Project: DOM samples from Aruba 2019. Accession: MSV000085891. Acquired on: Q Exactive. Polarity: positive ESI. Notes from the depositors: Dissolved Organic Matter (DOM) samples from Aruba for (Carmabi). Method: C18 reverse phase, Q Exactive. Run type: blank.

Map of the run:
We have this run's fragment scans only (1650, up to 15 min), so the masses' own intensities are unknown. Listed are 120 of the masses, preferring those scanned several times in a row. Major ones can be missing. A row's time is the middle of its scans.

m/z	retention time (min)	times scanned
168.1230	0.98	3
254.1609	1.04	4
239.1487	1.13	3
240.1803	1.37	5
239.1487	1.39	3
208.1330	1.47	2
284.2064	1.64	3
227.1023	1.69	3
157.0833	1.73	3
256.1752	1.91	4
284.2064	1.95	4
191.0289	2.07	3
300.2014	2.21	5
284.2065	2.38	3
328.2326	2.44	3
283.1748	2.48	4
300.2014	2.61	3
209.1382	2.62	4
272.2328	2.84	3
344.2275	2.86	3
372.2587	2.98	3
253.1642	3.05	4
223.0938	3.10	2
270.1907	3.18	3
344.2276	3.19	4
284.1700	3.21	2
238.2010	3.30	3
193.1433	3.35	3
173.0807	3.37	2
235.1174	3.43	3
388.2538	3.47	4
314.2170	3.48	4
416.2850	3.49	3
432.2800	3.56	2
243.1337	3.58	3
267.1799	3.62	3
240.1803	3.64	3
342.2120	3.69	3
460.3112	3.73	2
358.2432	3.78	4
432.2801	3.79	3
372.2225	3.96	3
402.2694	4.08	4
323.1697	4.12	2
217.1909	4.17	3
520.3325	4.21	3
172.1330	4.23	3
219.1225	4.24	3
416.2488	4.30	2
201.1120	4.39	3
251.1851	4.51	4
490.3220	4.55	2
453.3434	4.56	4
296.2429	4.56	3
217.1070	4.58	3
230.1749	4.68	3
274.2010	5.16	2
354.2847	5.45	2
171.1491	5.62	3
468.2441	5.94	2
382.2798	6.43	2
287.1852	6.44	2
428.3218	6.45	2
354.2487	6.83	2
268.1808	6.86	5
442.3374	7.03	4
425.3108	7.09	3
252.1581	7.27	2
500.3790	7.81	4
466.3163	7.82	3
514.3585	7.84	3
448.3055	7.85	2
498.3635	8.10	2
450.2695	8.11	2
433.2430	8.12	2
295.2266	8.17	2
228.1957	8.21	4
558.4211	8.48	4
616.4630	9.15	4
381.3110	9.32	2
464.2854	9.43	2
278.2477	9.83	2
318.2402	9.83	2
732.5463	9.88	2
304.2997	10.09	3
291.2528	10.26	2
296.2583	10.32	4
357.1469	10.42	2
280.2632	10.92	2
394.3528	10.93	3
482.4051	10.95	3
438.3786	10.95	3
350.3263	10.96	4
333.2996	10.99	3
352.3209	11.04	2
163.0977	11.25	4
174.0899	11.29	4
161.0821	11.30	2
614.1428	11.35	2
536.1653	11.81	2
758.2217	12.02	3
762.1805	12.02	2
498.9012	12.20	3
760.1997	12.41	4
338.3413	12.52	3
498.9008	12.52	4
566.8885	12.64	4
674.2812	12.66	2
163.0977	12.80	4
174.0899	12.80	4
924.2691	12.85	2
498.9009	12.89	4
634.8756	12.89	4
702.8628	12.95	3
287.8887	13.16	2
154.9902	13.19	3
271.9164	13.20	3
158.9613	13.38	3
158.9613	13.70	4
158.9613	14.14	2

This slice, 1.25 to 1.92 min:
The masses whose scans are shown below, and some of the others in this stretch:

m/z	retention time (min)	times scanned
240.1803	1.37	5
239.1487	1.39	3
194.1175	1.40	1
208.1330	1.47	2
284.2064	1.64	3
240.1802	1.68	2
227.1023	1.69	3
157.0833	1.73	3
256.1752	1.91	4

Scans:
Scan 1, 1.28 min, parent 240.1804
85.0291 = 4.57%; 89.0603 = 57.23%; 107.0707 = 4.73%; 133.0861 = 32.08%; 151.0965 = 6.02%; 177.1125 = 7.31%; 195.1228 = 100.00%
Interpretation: Tentatively 3,6,9,12-Tetraoxatetradecan-1-ol, CCOCCOCCOCCOCCO (C10H22O5, [M+NH4]+). Class: Organooxygen compounds.
Annotated peaks:
- 195.1228: C8H19O5+ loss of C2H7N
- 177.1125: C8H17O4+
- 151.0965: C6H15O4+ loss of C4H11NO
- 107.0707: C4H11O3+
- 89.0603: C4H9O2+
- 85.0291: C4H5O2+
Ranked candidates for C10H22O5 [M+NH4]+:
- 3,6,9,12-Tetraoxatetradecan-1-ol, CCOCCOCCOCCOCCO: 62%
- something else: 38%

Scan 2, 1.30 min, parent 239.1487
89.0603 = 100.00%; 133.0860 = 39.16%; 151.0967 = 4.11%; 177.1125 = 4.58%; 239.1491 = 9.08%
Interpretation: Likely pentaethylene glycol, OCCOCCOCCOCCOCCO (C10H22O6, [M+H]+). Class: Organooxygen compounds.
Annotated peaks:
- 239.1491: C10H23O6+ precursor
- 177.1125: C8H17O4+ loss of C2H6O2
- 151.0967: C6H15O4+ loss of C4H8O2
- 133.0860: C6H13O3+
- 89.0603: C4H9O2+
Ranked candidates for C10H22O6 [M+H]+:
- pentaethylene glycol, OCCOCCOCCOCCOCCO: 88%
- something else: 12%

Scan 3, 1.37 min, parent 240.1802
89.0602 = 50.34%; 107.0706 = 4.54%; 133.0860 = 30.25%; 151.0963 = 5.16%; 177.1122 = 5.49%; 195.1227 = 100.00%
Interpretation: Tentatively 3,6,9,12-Tetraoxatetradecan-1-ol, CCOCCOCCOCCOCCO (C10H22O5, [M+NH4]+). Class: Organooxygen compounds.
Annotated peaks:
- 195.1227: C8H19O5+ loss of C2H7N
- 177.1122: C8H17O4+
- 151.0963: C6H15O4+ loss of C4H11NO
- 107.0706: C4H11O3+
- 89.0602: C4H9O2+
Ranked candidates for C10H22O5 [M+NH4]+:
- 3,6,9,12-Tetraoxatetradecan-1-ol, CCOCCOCCOCCOCCO: 63%
- something else: 37%

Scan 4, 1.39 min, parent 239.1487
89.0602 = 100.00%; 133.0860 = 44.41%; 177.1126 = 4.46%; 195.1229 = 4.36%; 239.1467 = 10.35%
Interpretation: Likely pentaethylene glycol, OCCOCCOCCOCCOCCO (C10H22O6, [M+H]+). Class: Organooxygen compounds.
Annotated peaks:
- 239.1467: C10H23O6+ precursor
- 195.1229: C8H19O5+ loss of C2H4O
- 177.1126: C8H17O4+ loss of C2H6O2
- 133.0860: C6H13O3+
- 89.0602: C4H9O2+
Ranked candidates for C10H22O6 [M+H]+:
- pentaethylene glycol, OCCOCCOCCOCCOCCO: 89%
- something else: 11%

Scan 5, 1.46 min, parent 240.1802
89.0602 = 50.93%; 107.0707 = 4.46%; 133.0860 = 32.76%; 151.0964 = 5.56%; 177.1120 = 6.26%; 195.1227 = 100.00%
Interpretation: Tentatively 3,6,9,12-Tetraoxatetradecan-1-ol, CCOCCOCCOCCOCCO (C10H22O5, [M+NH4]+). Class: Organooxygen compounds.
Annotated peaks:
- 195.1227: C8H19O5+ loss of C2H7N
- 177.1120: C8H17O4+
- 151.0964: C6H15O4+ loss of C4H11NO
- 107.0707: C4H11O3+
- 89.0602: C4H9O2+
Ranked candidates for C10H22O5 [M+NH4]+:
- 3,6,9,12-Tetraoxatetradecan-1-ol, CCOCCOCCOCCOCCO: 63%
- something else: 37%

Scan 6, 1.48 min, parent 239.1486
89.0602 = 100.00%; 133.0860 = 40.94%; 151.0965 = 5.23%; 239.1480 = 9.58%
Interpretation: Likely pentaethylene glycol, OCCOCCOCCOCCOCCO (C10H22O6, [M+H]+).
Annotated peaks:
- 239.1480: C10H23O6+ precursor
- 151.0965: C6H15O4+ loss of C4H8O2
- 133.0860: C6H13O3+
- 89.0602: C4H9O2+
Ranked candidates for C10H22O6 [M+H]+:
- pentaethylene glycol, OCCOCCOCCOCCOCCO: 90%
- something else: 10%

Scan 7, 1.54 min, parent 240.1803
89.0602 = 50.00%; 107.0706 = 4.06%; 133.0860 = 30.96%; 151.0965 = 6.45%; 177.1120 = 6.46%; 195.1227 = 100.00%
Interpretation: Tentatively 3,6,9,12-Tetraoxatetradecan-1-ol, CCOCCOCCOCCOCCO (C10H22O5, [M+NH4]+). Class: Organooxygen compounds.
Annotated peaks:
- 195.1227: C8H19O5+ loss of C2H7N
- 177.1120: C8H17O4+
- 151.0965: C6H15O4+ loss of C4H11NO
- 107.0706: C4H11O3+
- 89.0602: C4H9O2+
Ranked candidates for C10H22O5 [M+NH4]+:
- 3,6,9,12-Tetraoxatetradecan-1-ol, CCOCCOCCOCCOCCO: 63%
- something else: 37%

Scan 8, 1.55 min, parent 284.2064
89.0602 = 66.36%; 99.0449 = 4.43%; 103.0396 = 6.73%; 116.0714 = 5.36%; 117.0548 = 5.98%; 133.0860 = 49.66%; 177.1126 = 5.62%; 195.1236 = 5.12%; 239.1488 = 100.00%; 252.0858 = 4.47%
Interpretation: Tentatively 3,6,9,12,15-Pentaoxaheptadecan-1-ol, CCOCCOCCOCCOCCOCCO (C12H26O6, [M+NH4]+). Class: Organooxygen compounds.
Annotated peaks:
- 239.1488: C10H23O6+ loss of C2H7N
- 195.1236: C8H19O5+ loss of C4H11NO
- 133.0860: C6H13O3+
- 117.0548: C5H9O3+
- 103.0396: C4H7O3+
- 99.0449: C5H7O2+
- 89.0602: C4H9O2+
Ranked candidates for C12H26O6 [M+NH4]+:
- 3,6,9,12,15-Pentaoxaheptadecan-1-ol, CCOCCOCCOCCOCCOCCO: 54%
- something else: 46%

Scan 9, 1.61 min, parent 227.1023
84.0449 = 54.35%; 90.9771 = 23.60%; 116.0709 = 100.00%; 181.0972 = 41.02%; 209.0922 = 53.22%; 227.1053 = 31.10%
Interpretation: Tentatively PyroGlu-Pro, O=C1CCC(C(=O)N2CCCC2C(=O)O)N1 or a related isomer (C10H14N2O4, [M+H]+). Class: Carboxylic acids and derivatives.
Annotated peaks:
- 227.1053: C10H15N2O4+ precursor
- 209.0922: C10H13N2O3+ loss of H2O
- 181.0972: C9H13N2O2+ loss of CH2O2
- 116.0709: C5H10NO2+
- 84.0449: C4H6NO+

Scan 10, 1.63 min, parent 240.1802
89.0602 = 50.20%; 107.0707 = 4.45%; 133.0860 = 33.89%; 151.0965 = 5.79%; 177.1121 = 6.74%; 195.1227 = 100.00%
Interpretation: Tentatively 3,6,9,12-Tetraoxatetradecan-1-ol, CCOCCOCCOCCOCCO (C10H22O5, [M+NH4]+). Class: Organooxygen compounds.
Annotated peaks:
- 195.1227: C8H19O5+ loss of C2H7N
- 177.1121: C8H17O4+
- 151.0965: C6H15O4+ loss of C4H11NO
- 107.0707: C4H11O3+
- 89.0602: C4H9O2+
Ranked candidates for C10H22O5 [M+NH4]+:
- 3,6,9,12-Tetraoxatetradecan-1-ol, CCOCCOCCOCCOCCO: 63%
- something else: 37%

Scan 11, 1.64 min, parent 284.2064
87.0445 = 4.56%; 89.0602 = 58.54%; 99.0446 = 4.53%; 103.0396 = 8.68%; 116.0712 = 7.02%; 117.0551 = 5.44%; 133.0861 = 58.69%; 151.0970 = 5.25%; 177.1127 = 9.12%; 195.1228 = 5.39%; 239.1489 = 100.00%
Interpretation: Tentatively 3,6,9,12,15-Pentaoxaheptadecan-1-ol, CCOCCOCCOCCOCCOCCO (C12H26O6, [M+NH4]+). Class: Organooxygen compounds.
Annotated peaks:
- 239.1489: C10H23O6+ loss of C2H7N
- 195.1228: C8H19O5+ loss of C4H11NO
- 151.0970: C6H15O4+
- 133.0861: C6H13O3+
- 117.0551: C5H9O3+
- 103.0396: C4H7O3+
- 99.0446: C5H7O2+
- 89.0602: C4H9O2+
- 87.0445: C4H7O2+
Ranked candidates for C12H26O6 [M+NH4]+:
- 3,6,9,12,15-Pentaoxaheptadecan-1-ol, CCOCCOCCOCCOCCOCCO: 54%
- something else: 46%

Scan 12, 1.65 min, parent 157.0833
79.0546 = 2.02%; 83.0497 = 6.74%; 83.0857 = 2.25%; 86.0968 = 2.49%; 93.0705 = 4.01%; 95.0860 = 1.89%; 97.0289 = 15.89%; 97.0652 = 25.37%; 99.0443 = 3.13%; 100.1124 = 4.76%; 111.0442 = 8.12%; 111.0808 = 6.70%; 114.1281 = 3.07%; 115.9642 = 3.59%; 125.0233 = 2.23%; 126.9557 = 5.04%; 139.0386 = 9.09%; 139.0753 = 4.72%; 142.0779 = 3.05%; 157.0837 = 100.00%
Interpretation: By mass alone: 111.0442 C6H7O2+, 99.0443 C5H7O2+, 97.0289 C5H5O2+, 83.0497 C5H7O+.

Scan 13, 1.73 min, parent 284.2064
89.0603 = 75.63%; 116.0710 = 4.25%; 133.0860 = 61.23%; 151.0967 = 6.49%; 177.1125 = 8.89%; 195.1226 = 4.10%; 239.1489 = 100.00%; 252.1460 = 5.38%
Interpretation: Tentatively 3,6,9,12,15-Pentaoxaheptadecan-1-ol, CCOCCOCCOCCOCCOCCO (C12H26O6, [M+NH4]+). Class: Organooxygen compounds.
Annotated peaks:
- 239.1489: C10H23O6+ loss of C2H7N
- 195.1226: C8H19O5+ loss of C4H11NO
- 151.0967: C6H15O4+
- 133.0860: C6H13O3+
- 89.0603: C4H9O2+
Ranked candidates for C12H26O6 [M+NH4]+:
- 3,6,9,12,15-Pentaoxaheptadecan-1-ol, CCOCCOCCOCCOCCOCCO: 54%
- something else: 46%

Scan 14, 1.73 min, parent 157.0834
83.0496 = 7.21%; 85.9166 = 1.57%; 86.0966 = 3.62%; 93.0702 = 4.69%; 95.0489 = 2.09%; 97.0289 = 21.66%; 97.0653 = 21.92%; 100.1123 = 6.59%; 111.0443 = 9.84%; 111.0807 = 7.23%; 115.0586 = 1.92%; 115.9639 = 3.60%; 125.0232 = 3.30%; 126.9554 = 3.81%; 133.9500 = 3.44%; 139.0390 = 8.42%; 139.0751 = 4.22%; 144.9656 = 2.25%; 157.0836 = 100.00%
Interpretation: By mass alone: 111.0443 C6H7O2+, 97.0289 C5H5O2+, 83.0496 C5H7O+.

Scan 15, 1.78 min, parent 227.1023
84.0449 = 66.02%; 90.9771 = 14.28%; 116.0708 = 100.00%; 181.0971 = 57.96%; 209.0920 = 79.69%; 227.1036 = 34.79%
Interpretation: Tentatively PyroGlu-Pro, O=C1CCC(C(=O)N2CCCC2C(=O)O)N1 or a related isomer (C10H14N2O4, [M+H]+). Class: Carboxylic acids and derivatives.
Annotated peaks:
- 227.1036: C10H15N2O4+ precursor
- 209.0920: C10H13N2O3+ loss of H2O
- 181.0971: C9H13N2O2+ loss of CH2O2
- 116.0708: C5H10NO2+
- 84.0449: C4H6NO+

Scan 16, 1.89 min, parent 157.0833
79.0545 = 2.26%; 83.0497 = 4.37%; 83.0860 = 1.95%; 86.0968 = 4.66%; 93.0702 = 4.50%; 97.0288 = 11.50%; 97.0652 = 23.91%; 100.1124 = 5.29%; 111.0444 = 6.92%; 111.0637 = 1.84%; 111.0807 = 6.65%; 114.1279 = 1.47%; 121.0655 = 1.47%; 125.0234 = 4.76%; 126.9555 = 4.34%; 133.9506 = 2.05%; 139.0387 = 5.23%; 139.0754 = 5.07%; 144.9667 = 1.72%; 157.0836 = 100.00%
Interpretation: By mass alone: 111.0444 C6H7O2+, 97.0288 C5H5O2+, 83.0497 C5H7O+.

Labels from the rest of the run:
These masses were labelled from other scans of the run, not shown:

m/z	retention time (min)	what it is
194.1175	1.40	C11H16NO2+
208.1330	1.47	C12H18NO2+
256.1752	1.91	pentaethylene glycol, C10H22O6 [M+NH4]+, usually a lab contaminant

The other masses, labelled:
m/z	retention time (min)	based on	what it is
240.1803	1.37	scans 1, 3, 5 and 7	tentatively 3,6,9,12-Tetraoxatetradecan-1-ol, C10H22O5 [M+NH4]+, usually a lab contaminant
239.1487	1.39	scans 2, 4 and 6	likely pentaethylene glycol, C10H22O6 [M+H]+, usually a lab contaminant
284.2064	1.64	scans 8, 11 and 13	tentatively 3,6,9,12,15-Pentaoxaheptadecan-1-ol, C12H26O6 [M+NH4]+, usually a lab contaminant
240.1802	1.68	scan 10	tentatively 3,6,9,12-Tetraoxatetradecan-1-ol, C10H22O5 [M+NH4]+, usually a lab contaminant
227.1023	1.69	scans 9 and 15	tentatively PyroGlu-Pro or an isomer, C10H14N2O4 [M+H]+
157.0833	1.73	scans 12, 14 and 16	not assigned